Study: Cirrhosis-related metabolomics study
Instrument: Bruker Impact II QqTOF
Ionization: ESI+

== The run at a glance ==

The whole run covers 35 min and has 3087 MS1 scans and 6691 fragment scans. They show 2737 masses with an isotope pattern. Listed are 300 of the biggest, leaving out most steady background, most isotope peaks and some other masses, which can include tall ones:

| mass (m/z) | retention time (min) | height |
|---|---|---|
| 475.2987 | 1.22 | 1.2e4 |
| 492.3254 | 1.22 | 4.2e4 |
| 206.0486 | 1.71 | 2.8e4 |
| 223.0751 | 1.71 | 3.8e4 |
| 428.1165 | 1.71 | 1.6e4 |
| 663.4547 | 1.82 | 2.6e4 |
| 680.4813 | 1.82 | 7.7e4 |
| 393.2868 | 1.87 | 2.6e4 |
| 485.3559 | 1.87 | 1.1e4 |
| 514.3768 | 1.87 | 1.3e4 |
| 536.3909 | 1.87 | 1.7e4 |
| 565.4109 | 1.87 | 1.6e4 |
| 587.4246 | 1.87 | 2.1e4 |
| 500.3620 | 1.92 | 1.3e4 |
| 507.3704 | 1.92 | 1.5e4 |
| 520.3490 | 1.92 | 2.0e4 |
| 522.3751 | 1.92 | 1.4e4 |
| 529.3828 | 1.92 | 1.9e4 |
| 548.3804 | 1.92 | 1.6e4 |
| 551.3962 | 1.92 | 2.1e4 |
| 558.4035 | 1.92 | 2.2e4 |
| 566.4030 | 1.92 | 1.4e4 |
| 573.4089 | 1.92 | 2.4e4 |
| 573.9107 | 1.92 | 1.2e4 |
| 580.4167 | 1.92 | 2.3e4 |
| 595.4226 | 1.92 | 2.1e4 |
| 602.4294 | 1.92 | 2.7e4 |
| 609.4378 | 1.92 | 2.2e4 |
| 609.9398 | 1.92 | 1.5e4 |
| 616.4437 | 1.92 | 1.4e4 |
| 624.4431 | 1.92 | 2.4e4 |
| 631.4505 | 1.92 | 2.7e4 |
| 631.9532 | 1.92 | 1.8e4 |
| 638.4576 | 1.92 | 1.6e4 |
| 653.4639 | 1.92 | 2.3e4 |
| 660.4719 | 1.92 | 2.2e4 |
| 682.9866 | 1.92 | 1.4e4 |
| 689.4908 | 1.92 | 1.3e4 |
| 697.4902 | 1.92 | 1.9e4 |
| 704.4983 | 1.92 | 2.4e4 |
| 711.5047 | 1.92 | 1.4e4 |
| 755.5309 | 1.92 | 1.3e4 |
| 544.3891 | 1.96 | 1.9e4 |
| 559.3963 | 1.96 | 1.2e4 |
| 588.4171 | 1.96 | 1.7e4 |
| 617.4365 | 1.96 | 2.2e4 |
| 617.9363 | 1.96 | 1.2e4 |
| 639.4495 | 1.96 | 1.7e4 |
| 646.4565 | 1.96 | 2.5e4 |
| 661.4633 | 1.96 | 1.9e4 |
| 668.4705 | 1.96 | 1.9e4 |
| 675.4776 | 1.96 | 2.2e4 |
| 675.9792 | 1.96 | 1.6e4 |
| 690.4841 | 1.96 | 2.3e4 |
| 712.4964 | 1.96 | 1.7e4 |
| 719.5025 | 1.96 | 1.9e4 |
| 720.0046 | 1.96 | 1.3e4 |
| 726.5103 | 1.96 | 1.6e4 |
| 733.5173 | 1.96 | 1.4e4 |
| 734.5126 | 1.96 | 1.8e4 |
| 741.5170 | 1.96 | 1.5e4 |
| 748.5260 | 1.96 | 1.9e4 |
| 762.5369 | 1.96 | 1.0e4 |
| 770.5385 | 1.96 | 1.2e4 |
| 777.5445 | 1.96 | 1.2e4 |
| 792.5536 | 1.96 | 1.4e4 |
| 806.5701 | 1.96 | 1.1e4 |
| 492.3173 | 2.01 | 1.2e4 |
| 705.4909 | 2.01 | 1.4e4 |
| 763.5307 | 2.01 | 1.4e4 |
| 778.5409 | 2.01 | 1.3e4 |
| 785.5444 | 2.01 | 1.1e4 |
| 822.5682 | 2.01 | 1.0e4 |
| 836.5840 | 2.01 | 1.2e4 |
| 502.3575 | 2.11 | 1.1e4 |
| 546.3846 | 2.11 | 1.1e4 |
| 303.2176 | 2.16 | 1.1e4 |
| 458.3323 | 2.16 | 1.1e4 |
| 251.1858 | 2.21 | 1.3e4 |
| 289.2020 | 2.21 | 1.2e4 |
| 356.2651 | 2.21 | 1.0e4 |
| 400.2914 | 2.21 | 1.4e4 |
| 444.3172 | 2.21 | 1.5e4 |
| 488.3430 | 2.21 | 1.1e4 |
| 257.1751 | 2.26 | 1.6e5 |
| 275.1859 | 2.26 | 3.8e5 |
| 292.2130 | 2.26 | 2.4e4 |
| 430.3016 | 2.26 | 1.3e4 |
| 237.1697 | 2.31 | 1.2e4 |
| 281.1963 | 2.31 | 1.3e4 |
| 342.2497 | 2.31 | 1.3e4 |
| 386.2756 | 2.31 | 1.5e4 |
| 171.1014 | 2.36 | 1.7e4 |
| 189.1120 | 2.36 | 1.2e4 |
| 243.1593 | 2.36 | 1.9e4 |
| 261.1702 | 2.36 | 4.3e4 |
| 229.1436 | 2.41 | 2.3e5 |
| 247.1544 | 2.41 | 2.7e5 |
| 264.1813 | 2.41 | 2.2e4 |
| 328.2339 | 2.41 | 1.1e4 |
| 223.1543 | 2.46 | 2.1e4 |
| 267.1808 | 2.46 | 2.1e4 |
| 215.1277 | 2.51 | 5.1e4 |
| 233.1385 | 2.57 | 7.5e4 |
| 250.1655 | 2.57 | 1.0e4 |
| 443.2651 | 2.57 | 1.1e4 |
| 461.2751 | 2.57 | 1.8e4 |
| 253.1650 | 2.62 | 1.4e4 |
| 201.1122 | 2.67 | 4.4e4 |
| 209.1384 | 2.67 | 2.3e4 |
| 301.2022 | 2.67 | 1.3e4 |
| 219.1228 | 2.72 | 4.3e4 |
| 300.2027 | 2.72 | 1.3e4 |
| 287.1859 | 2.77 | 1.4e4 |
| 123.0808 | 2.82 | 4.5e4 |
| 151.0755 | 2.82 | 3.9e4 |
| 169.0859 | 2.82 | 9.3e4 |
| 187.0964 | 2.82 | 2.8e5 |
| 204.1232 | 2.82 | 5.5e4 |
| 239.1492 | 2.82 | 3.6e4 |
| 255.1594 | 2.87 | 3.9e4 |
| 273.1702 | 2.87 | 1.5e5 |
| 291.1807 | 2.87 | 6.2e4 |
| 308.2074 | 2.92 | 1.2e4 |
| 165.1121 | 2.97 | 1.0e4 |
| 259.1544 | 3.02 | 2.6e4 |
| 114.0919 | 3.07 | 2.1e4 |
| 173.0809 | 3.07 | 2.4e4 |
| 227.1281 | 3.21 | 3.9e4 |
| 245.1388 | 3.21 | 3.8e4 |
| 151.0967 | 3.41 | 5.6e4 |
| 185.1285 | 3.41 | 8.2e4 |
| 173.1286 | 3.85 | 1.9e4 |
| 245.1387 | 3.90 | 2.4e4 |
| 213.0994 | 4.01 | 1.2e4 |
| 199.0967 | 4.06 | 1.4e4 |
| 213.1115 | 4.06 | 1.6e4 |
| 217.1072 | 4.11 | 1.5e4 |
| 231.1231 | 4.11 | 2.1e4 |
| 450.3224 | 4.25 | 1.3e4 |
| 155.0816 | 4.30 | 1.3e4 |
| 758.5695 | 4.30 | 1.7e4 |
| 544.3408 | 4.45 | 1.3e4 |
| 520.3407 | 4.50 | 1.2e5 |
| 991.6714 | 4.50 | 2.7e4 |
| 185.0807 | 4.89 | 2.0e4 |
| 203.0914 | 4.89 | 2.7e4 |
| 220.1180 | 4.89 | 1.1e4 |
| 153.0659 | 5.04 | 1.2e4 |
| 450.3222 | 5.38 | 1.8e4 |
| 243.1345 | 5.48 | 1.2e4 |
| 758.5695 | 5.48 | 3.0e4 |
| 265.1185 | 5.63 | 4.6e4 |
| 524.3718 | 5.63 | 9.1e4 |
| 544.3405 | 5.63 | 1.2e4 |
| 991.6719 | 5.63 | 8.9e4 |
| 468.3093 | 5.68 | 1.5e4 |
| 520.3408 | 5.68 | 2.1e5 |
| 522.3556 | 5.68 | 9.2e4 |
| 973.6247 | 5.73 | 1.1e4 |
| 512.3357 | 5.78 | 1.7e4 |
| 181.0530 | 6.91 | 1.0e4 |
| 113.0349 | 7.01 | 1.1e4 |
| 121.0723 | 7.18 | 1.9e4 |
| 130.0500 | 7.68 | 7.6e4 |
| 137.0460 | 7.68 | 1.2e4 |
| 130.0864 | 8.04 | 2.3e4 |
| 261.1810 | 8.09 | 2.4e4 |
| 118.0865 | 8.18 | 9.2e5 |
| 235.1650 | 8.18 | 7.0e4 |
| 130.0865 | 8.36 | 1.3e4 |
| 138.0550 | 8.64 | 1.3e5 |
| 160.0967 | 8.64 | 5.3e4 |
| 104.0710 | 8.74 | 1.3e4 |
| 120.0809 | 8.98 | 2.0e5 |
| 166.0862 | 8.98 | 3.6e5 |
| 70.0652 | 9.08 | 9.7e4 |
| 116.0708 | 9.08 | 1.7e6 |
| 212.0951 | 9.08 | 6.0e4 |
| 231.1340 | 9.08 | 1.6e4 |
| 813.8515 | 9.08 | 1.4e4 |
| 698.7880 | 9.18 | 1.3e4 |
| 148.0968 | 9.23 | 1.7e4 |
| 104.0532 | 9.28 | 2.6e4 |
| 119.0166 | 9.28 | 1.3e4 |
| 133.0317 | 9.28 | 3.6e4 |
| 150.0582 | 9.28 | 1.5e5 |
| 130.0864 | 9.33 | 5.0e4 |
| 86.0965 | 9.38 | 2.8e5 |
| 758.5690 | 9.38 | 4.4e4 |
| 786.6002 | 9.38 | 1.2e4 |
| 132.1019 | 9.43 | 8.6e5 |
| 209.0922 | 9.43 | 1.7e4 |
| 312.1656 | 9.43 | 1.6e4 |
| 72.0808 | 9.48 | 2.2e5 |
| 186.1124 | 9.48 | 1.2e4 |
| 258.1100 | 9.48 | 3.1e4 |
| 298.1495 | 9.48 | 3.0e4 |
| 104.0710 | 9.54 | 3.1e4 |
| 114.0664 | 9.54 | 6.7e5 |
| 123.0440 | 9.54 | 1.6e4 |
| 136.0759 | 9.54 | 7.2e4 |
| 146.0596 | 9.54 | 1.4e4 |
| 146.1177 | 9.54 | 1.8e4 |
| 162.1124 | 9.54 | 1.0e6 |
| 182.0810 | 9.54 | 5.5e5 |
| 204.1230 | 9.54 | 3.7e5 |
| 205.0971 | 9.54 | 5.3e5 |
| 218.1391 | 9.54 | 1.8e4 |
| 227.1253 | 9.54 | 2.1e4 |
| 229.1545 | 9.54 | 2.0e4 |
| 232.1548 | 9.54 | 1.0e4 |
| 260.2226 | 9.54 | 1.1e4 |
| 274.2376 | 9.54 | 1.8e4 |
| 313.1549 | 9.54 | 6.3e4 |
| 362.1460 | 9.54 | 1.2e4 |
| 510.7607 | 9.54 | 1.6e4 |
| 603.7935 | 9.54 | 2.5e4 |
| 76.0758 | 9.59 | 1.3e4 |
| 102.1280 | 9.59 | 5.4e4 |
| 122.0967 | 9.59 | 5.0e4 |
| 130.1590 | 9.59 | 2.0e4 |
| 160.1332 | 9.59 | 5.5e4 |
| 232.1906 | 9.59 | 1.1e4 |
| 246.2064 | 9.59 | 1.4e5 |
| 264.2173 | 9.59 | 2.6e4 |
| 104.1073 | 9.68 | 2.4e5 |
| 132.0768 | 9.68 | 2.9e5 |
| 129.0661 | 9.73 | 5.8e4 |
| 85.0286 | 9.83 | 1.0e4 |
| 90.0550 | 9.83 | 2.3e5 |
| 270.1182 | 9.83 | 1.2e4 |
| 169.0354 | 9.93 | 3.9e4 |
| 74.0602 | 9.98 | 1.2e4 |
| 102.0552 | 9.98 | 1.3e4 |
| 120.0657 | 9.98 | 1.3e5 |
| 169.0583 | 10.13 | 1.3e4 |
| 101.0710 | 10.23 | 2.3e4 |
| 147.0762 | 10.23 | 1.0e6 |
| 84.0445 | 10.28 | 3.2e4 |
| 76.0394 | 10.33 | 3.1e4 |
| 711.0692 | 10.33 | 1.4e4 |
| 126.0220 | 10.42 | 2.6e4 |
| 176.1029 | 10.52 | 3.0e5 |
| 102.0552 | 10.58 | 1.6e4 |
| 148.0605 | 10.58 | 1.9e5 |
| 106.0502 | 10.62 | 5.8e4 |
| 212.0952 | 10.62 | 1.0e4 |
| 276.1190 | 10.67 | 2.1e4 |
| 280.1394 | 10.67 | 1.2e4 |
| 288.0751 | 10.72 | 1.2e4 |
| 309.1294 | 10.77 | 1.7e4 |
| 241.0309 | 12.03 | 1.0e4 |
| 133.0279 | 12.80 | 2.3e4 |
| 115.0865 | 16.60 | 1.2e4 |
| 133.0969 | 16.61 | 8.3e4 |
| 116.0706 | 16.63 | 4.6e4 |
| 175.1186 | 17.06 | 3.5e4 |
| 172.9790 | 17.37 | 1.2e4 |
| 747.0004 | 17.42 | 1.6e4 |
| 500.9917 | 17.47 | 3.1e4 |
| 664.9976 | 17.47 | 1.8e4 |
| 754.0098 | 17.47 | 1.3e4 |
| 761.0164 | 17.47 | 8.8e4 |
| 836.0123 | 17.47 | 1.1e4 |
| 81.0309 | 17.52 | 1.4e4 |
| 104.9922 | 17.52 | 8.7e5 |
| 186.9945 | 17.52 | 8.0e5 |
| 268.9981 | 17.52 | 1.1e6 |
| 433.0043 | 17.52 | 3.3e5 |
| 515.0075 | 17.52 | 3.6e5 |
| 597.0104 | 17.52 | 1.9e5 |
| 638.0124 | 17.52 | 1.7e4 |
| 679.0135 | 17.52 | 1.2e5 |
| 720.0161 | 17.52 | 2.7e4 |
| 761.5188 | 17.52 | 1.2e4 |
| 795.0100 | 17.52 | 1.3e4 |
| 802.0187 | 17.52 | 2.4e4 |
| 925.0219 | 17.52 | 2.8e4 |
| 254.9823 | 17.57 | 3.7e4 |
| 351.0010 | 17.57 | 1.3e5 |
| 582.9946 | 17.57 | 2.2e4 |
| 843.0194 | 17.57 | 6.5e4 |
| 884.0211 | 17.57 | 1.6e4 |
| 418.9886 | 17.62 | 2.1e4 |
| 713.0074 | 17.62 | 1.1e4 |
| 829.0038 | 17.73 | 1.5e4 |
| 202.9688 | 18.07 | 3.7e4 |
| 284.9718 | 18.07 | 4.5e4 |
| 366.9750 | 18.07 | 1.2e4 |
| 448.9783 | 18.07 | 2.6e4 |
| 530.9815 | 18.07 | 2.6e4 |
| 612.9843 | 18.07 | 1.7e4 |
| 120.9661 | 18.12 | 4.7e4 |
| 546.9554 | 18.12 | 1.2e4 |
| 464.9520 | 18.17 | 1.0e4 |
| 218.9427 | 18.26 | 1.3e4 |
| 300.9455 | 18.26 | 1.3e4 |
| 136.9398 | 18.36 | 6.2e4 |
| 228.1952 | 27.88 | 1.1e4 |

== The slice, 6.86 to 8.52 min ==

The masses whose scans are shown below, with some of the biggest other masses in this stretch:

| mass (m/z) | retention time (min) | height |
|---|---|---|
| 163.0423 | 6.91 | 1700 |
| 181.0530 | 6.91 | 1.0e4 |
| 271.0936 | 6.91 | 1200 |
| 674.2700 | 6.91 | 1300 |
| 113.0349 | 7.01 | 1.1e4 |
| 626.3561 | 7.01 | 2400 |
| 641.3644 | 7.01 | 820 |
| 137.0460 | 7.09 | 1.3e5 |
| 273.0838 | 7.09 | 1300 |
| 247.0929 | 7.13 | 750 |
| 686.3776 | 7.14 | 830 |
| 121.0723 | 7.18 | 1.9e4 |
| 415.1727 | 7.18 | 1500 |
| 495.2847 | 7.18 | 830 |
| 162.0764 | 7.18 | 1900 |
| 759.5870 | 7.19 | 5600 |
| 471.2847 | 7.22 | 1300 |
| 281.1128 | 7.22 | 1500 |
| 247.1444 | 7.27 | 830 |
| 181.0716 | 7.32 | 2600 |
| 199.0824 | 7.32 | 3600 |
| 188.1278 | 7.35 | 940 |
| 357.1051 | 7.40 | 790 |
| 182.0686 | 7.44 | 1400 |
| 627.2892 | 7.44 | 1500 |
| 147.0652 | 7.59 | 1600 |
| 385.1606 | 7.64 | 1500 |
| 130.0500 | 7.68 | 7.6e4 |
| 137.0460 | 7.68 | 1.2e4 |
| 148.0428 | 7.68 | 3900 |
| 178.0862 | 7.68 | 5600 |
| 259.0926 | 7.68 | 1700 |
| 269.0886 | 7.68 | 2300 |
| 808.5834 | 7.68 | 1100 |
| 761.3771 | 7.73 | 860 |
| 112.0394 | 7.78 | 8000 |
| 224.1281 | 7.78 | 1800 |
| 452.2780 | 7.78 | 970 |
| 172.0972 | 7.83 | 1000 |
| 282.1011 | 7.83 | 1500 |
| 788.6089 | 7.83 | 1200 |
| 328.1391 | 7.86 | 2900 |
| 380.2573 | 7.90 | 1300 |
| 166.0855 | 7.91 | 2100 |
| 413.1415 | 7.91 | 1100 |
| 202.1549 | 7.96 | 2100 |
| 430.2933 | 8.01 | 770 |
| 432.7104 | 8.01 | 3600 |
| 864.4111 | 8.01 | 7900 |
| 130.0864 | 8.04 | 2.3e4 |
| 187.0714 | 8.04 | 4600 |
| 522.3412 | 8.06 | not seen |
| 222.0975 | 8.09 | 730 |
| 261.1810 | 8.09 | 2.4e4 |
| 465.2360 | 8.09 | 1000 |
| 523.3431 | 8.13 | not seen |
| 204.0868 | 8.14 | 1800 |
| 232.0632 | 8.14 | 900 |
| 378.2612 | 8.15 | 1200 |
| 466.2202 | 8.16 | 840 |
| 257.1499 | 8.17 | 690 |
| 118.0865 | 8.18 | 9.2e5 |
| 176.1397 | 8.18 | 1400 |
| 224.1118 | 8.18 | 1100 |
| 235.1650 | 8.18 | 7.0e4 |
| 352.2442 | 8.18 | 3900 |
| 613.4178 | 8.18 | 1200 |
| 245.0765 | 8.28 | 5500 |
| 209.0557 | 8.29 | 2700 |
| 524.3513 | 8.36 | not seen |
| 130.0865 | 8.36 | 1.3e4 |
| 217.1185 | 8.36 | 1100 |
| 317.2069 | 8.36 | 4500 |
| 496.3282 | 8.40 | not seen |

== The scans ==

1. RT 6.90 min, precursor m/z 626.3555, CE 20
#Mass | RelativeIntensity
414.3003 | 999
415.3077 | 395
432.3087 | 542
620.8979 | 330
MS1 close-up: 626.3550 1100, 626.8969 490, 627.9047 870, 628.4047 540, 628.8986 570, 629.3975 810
Peaks explained: 415.3077 C23H43O6+, 414.3003 C26H40NO3+. Likely formula C32H51NO11 ([M+H]+, ion C32H52NO11+).
Possible structures for C32H51NO11 [M+H]+ (probability):
- Glycochenodeoxycholic acid 3-glucuronide, CC(CCC(=O)NCC(=O)O)C1CCC2C3C(O)CC4CC(OC5OC(C(=O)O)C(O)C(O)C5O)CCC4(C)C3CCC12C, p=0.29
- CC(CCC(=O)NCC(=O)O)C1CCC2C3CCC4CC(OC5OC(C(=O)O)C(O)C(O)C5O)CCC4(C)C3CC(O)C12C (in silico), p=0.04
- not listed, p=0.67

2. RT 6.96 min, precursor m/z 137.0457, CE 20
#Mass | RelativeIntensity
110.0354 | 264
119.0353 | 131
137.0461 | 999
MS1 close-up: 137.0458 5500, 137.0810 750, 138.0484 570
Mass differences fit H2O to 119.0353, HCN to 110.0354. Assigned product ions: 119.0353 C5H3N4+, 110.0354 C4H4N3O+. Tentatively Allopurinol, Oc1ncnc2n[nH]cc12 (C5H4N4O, [M+H]+).
Possible structures for C5H4N4O [M+H]+ (probability):
- Allopurinol, Oc1ncnc2n[nH]cc12, p=0.63
- Hypoxanthine, Oc1ncnc2nc[nH]c12, p=0.10
- 8H-purin-2-ol, Oc1ncc2c(n1)=NCN=2, p=0.06
- not listed, p=0.21

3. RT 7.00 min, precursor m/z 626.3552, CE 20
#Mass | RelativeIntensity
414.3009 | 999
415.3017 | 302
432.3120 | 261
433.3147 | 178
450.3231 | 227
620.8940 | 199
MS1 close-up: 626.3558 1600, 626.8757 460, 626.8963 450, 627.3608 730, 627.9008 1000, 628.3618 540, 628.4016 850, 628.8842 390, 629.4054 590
Fragment formulas: 432.3120 C26H42NO4+, 414.3009 C26H40NO3+. Likely formula C32H51NO11 ([M+H]+, ion C32H52NO11+).
Possible structures for C32H51NO11 [M+H]+ (probability):
- CC(CCC(=O)NCC(=O)O)C1CCC2C3CCC4CC(OC5OC(C(=O)O)C(O)C(O)C5O)CCC4(C)C3CC(O)C12C (in silico), p=0.17
- Glycochenodeoxycholic acid 3-glucuronide, CC(CCC(=O)NCC(=O)O)C1CCC2C3C(O)CC4CC(OC5OC(C(=O)O)C(O)C(O)C5O)CCC4(C)C3CCC12C, p=0.15
- not listed, p=0.68

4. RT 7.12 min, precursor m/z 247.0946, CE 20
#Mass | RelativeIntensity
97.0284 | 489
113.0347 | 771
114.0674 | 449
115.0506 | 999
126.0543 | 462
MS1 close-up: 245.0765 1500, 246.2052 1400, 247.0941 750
[M+H]+ of C9H14N2O6; probably 5,6-Dihydrouridine, O=C1CCN(C2OC(CO)C(O)C2O)C(=O)N1 or a near isomer. This scan alone may not settle the call.
Possible structures for C9H14N2O6 [M+H]+ (probability):
- 5,6-Dihydrouridine, O=C1CCN(C2OC(CO)C(O)C2O)C(=O)N1, p=0.45
- not listed, p=0.55

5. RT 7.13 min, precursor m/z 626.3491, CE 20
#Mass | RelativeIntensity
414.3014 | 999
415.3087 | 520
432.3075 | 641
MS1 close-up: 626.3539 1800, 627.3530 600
Likely formula C32H51NO11 ([M+H]+, ion C32H52NO11+). Likely class: Steroids and steroid derivatives.
Possible structures for C32H51NO11 [M+H]+ (probability):
- CC(CCC(=O)NCC(=O)O)C1CCC2C3CCC4CC(OC5OC(C(=O)O)C(O)C(O)C5O)CCC4(C)C3CC(O)C12C (in silico), p=0.17
- Glycochenodeoxycholic acid 3-glucuronide, CC(CCC(=O)NCC(=O)O)C1CCC2C3C(O)CC4CC(OC5OC(C(=O)O)C(O)C(O)C5O)CCC4(C)C3CCC12C, p=0.15
- not listed, p=0.68

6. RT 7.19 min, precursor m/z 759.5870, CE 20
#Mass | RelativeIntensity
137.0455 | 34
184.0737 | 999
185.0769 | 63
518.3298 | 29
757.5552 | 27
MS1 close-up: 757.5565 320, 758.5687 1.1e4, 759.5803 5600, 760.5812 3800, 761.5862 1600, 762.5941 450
A weak lead: SM 40:6;O2, C45H81N2O6P, [M+H-H2O]+.

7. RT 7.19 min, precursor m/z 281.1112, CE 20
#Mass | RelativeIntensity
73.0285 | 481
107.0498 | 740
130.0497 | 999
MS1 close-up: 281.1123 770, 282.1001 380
Likely formula C13H16N2O5 ([M+H]+, ion C13H17N2O5+). This scan alone may not settle the call.
Possible structures for C13H16N2O5 [M+H]+ (probability):
- NC(=O)CCC(NC(=O)Cc1ccc(O)cc1)C(=O)O (in silico), p=0.17
- 3-hydroxyphenylacetoylglutamine, NC(=O)CCC(NC(=O)Cc1cccc(O)c1)C(=O)O, p=0.06
- not listed, p=0.77

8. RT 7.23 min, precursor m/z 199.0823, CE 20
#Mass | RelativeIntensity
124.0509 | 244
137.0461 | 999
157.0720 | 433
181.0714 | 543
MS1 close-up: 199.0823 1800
Mass differences fit H2O to 181.0714, C2H2O to 157.0720, C2H5NO2 to 124.0509. Peaks explained: 181.0714 C7H9N4O2+, 157.0720 C5H9N4O2+, 137.0461 C5H5N4O+, 124.0509 C5H6N3O+. Tentatively 5-Acetylamino-6-amino-3-methyluracil, CC(=O)Nc1c(N)[nH]c(=O)n(C)c1=O (C7H10N4O3, [M+H]+).
Possible structures for C7H10N4O3 [M+H]+ (probability):
- 5-Acetylamino-6-amino-3-methyluracil, CC(=O)Nc1c(N)[nH]c(=O)n(C)c1=O, p=0.58
- 6-amino-5[N-methylformylamino]-1-methyluracil, CC(=O)Nc1c(O)nc(=O)n(C)c1N, p=0.06
- not listed, p=0.36

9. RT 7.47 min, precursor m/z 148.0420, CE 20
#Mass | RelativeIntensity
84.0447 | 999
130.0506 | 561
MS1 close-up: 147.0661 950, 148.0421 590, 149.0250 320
Likely formula C5H9NO2S ([M+H]+, ion C5H10NO2S+).

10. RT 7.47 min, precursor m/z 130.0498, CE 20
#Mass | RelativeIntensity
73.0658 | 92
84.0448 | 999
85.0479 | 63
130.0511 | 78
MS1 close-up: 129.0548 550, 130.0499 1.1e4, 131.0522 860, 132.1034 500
Mass differences fit CH2O2 to 84.0448. Likely formula C5H7NO3 ([M+H]+, ion C5H8NO3+).
Possible structures for C5H7NO3 [M+H]+ (probability):
- Pyroglutamic acid, O=C1CCC(C(=O)O)N1, p=0.16
- 4-Oxoproline, O=C1CNC(C(=O)O)C1, p=0.03
- not listed, p=0.81

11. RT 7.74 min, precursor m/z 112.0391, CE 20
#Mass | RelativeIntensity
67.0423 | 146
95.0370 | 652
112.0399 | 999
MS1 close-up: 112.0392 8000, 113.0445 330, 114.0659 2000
Composition C5H6NO2+; not identified further. Another ion of the same compound would help confirm this.

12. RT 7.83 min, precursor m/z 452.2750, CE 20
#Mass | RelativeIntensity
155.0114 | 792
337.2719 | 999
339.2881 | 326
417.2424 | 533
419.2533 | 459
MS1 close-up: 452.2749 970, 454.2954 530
Best ion formula, uncertain: C21H43NO7P+. Another ion of the same compound would help confirm this.

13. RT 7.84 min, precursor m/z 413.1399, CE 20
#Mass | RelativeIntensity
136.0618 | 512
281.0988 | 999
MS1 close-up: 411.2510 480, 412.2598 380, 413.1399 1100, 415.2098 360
Mass differences fit C5H8O4 to 281.0988. [M+H]+ of C15H20N6O8; probably N6-Threonylcarbamoyladenosine, CC(O)C(NC(=O)Nc1ncnc2c1ncn2C1OC(CO)C(O)C1O)C(=O)O or a near isomer.
Possible structures for C15H20N6O8 [M+H]+ (probability):
- N6-Threonylcarbamoyladenosine, CC(O)C(NC(=O)Nc1ncnc2c1ncn2C1OC(CO)C(O)C1O)C(=O)O, p=0.48
- CC(O)C(NC(=O)Nc1ncnc2c1ncn2C1(CO)OCC(O)C1O)C(=O)O, p=0.03
- not listed, p=0.49

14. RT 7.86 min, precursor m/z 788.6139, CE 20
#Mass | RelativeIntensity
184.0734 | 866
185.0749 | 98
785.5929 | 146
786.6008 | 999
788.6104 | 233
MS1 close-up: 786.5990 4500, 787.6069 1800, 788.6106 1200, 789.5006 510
Best ion formula, uncertain: C44H87NO8P+.

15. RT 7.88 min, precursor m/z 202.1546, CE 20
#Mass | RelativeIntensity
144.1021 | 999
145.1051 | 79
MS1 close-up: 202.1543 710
Composition C9H20N3O2+; not identified further.

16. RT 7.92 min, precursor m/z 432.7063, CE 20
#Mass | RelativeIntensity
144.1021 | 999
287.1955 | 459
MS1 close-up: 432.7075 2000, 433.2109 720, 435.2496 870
Likely multiply charged ion. Another ion of the same compound would help confirm this.

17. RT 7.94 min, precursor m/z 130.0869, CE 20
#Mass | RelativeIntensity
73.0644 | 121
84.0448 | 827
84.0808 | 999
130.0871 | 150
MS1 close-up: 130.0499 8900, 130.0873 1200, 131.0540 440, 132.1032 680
Mass differences fit CH2O2 to 84.0808, C2H6O to 84.0448. Likely formula C6H11NO2 ([M+H]+, ion C6H12NO2+). The spectrum may be mixed.
Possible structures for C6H11NO2 [M+H]+ (probability):
- cycloleucine, NC1(C(=O)O)CCCC1, p=0.11
- Isonipecotic acid, O=C(O)C1CCNCC1, p=0.05
- Pipecolic acid, O=C(O)C1CCCCN1, p=0.03
- not listed, p=0.81

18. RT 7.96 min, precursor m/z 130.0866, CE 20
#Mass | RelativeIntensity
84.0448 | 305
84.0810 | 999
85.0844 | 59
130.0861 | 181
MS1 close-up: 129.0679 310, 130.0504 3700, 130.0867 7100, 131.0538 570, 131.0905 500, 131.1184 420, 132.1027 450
Mass differences fit CH2O2 to 84.0810, C2H6O to 84.0448. Tentatively Pipecolic acid, O=C(O)C1CCCCN1 (C6H11NO2, [M+H]+). Likely class: Carboxylic acids and derivatives.
Possible structures for C6H11NO2 [M+H]+ (probability):
- Pipecolic acid, O=C(O)C1CCCCN1, p=0.70
- not listed, p=0.30

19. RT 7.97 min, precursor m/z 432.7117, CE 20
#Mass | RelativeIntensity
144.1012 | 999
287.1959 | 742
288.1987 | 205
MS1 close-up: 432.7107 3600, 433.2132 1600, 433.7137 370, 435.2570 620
Likely multiply charged ion. Another ion of the same compound would help confirm this.

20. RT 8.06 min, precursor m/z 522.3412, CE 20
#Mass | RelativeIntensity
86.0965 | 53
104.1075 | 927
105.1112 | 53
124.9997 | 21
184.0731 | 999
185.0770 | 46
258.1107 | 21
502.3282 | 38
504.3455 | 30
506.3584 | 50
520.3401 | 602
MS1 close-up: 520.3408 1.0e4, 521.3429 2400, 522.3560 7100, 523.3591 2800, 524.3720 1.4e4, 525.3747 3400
Small ions: 104.1075 C5H14NO+, 86.0965 C5H12N+. Often a marker: 104.1075 (choline); isomers are possible. No confident formula. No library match.

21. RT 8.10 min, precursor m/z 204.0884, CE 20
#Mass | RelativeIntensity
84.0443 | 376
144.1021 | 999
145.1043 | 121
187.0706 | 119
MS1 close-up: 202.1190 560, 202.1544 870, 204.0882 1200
Best ion formula, uncertain: C8H14NO5+. This scan alone may not settle the call.
Possible structures for C8H15NO6 [M+H-H2O]+ (probability):
- N-acetylglucosamine, CC(=O)NC1C(O)OC(CO)C(O)C1O, p=0.23
- N-Acetyl-D-Mannosamine, CC(=O)NC(C=O)C(O)C(O)C(O)CO, p=0.12
- CC(=O)NC1C(O)C(O)OC(CO)C1O, p=0.04
- not listed, p=0.61

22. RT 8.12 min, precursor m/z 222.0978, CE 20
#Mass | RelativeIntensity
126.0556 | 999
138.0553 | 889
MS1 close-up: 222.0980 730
Composition C8H16NO6+; not identified further.
Possible structures for C8H15NO6 [M+H]+ (probability):
- N-Acetyl-D-Mannosamine, CC(=O)NC(C=O)C(O)C(O)C(O)CO, p=0.11
- N-acetylglucosamine, CC(=O)NC1C(O)OC(CO)C(O)C1O, p=0.11
- not listed, p=0.78

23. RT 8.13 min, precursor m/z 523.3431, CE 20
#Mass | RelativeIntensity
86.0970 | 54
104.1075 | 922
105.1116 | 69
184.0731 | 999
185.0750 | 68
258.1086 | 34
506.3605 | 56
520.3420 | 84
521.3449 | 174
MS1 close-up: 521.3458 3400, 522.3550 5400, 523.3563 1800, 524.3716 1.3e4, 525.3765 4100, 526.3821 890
Small ions: 104.1075 C5H14NO+, 86.0970 C5H12N+. Often a marker: 104.1075 (choline); isomers are possible. No confident formula. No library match.

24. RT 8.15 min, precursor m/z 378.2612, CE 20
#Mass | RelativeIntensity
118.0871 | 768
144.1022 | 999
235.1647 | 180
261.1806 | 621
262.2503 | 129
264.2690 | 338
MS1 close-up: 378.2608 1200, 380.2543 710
Small ions: 118.0871 C5H12NO2+. Formula candidates: C17H36N3O6+ 0.31. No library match.

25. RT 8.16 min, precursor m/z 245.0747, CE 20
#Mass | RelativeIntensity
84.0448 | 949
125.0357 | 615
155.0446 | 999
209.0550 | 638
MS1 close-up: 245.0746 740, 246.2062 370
Mass differences fit 2 H2O to 209.0550. Assigned product ions: 155.0446 C6H7N2O3+, 84.0448 C4H6NO+. Likely Pseudouridine, O=c1[nH]cc(C2OC(CO)C(O)C2O)c(=O)[nH]1 (C9H12N2O6, [M+H]+).
Possible structures for C9H12N2O6 [M+H]+ (probability):
- Pseudouridine, O=c1[nH]cc(C2OC(CO)C(O)C2O)c(=O)[nH]1, p=0.84
- 5-(3,4,5-trihydroxyoxan-2-yl)-1H-pyrimidine-2,4-dione, O=c1[nH]cc(C2OCC(O)C(O)C2O)c(=O)[nH]1, p=0.04
- not listed, p=0.12

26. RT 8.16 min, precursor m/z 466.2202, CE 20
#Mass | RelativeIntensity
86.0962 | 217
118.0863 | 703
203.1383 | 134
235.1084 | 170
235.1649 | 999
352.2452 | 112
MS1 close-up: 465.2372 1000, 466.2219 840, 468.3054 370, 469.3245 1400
Small ions: 118.0863 C5H12NO2+, 86.0962 C5H12N+. Often a marker: 86.0962 (leucine or isoleucine immonium); isomers are possible. No confident formula. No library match.

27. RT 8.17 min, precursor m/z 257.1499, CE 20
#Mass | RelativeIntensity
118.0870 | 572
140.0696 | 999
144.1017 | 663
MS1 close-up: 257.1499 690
Fragment formulas: 144.1017 C7H14NO2+, 118.0870 C5H12NO2+. Best ion formula, uncertain: C12H21N2O4+.

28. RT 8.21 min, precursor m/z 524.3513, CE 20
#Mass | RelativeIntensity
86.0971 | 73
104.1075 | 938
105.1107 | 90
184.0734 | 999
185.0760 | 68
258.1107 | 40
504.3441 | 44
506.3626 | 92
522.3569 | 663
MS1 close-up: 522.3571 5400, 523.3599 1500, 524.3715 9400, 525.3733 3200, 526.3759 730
Small ions: 104.1075 C5H14NO+, 86.0971 C5H12N+. Often a marker: 104.1075 (choline); isomers are possible. No confident formula. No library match.

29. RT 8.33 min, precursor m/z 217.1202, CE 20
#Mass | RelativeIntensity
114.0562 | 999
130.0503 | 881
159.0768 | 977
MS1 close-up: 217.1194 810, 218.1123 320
Likely formula C9H16N2O4 ([M+H]+, ion C9H17N2O4+). Likely class: Carboxylic acids and derivatives. This scan alone may not settle the call.
Possible structures for C9H16N2O4 [M+H]+ (probability):
- CC(=O)CCNC(CCC(N)=O)C(=O)O (in silico), p=0.11
- not listed, p=0.89

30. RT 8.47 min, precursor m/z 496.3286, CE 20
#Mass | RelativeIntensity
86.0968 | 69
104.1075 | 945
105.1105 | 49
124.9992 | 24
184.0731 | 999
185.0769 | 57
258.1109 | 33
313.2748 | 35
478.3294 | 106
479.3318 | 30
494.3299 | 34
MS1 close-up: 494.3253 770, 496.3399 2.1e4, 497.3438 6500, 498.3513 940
Small ions: 104.1075 C5H14NO+, 86.0968 C5H12N+. Often a marker: 104.1075 (choline); isomers are possible. No confident formula. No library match.

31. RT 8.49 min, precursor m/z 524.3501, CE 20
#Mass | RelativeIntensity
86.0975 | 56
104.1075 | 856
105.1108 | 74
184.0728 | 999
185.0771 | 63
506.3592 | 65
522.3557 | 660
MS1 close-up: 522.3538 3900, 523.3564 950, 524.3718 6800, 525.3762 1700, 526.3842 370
Small ions: 104.1075 C5H14NO+, 86.0975 C5H12N+. Often a marker: 104.1075 (choline); isomers are possible. No confident formula. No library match.

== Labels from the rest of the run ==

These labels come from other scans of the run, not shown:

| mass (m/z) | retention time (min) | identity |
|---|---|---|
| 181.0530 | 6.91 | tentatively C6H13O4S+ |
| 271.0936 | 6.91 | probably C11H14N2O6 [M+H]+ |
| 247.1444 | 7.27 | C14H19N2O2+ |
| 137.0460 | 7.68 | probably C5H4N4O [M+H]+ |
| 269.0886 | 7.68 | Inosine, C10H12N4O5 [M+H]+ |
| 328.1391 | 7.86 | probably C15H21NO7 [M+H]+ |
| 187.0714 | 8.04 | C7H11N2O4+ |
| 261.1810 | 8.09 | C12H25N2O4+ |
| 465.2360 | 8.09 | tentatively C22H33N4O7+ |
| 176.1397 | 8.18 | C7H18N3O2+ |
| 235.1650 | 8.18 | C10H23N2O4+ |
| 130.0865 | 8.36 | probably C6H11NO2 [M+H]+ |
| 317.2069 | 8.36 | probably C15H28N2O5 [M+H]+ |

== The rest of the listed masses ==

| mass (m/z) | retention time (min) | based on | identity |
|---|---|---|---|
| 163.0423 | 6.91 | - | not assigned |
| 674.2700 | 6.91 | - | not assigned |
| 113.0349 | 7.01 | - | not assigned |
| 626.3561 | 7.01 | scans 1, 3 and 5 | probably C32H51NO11 [M+H]+ |
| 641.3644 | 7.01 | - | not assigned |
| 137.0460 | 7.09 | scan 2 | tentatively Allopurinol, C5H4N4O [M+H]+ |
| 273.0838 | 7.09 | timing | probably [2M+H]+ of the molecule that gives 137.0460 (tentatively Allopurinol) |
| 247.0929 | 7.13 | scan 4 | likely 5,6-Dihydrouridine or an isomer, C9H14N2O6 [M+H]+ |
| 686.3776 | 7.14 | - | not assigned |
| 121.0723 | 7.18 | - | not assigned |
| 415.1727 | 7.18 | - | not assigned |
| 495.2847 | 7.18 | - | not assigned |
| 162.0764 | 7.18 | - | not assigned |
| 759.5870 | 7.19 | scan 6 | tentatively SM 40:6;O2, C45H81N2O6P [M+H-H2O]+ |
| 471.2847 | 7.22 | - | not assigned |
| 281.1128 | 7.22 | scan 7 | probably C13H16N2O5 [M+H]+ |
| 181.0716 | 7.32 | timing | probably [M+H-H2O]+ of the molecule that gives 199.0824 (tentatively 5-Acetylamino-6-amino-3-methyluracil) |
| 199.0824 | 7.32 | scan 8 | tentatively 5-Acetylamino-6-amino-3-methyluracil, C7H10N4O3 [M+H]+ |
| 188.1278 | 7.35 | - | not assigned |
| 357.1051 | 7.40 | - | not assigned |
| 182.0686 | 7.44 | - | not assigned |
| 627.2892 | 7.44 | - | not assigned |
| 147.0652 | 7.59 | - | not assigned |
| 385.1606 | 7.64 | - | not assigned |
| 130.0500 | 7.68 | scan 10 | probably C5H7NO3 [M+H]+ |
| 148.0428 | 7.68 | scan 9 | probably C5H9NO2S [M+H]+ |
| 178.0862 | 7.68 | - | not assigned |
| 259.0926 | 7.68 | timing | probably [2M+H]+ of the molecule that gives 130.0500 (C5H7NO3) |
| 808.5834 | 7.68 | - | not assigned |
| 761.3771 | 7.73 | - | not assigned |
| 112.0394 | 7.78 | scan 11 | probably C5H6NO2+ |
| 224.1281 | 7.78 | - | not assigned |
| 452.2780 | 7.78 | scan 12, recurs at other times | tentatively C21H43NO7P+ (perhaps background, or a peak's tail) |
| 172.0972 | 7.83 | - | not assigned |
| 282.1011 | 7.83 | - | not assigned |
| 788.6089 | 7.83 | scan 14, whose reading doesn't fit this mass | not assigned |
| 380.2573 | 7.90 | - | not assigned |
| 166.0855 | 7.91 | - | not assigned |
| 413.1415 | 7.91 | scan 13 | likely N6-Threonylcarbamoyladenosine or an isomer, C15H20N6O8 [M+H]+ |
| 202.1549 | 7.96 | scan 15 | C9H20N3O2+ |
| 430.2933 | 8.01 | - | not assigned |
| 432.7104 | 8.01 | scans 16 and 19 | probably a multiply charged ion |
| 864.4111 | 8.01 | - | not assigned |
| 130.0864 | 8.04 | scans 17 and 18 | tentatively Pipecolic acid, C6H11NO2 [M+H]+ |
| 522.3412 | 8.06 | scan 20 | not assigned |
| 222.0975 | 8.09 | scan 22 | C8H16NO6+ |
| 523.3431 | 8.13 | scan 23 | not assigned |
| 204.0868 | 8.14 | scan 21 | tentatively C8H14NO5+ |
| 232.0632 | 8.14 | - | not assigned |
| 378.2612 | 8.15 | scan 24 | not assigned |
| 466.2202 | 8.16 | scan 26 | not assigned |
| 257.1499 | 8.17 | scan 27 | tentatively C12H21N2O4+ |
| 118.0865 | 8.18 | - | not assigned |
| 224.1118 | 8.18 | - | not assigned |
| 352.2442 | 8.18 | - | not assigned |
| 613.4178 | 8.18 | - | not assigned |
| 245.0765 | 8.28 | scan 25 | likely Pseudouridine, C9H12N2O6 [M+H]+ |
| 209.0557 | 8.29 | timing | probably [M+H-2H2O]+ of the molecule that gives 245.0765 (likely Pseudouridine) |
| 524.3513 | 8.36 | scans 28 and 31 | not assigned |
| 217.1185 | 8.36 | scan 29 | probably C9H16N2O4 [M+H]+ |
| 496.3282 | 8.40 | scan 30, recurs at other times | not assigned (perhaps background, or a peak's tail) |

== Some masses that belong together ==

- At 7.09 min, 2 masses probably come from one molecule, tentatively Allopurinol (C5H4N4O): 137.0460 [M+H]+ and 273.0838 [2M+H]+.
- At 7.32 min, 2 masses probably come from one molecule, tentatively 5-Acetylamino-6-amino-3-methyluracil (C7H10N4O3): 199.0824 [M+H]+ and 181.0716 [M+H-H2O]+.
- At 7.68 min, 2 masses probably come from one molecule, C5H7NO3: 130.0500 [M+H]+ and 259.0926 [2M+H]+.
- At 8.28 min, 2 masses probably come from one molecule, likely Pseudouridine (C9H12N2O6): 245.0765 [M+H]+ and 209.0557 [M+H-2H2O]+.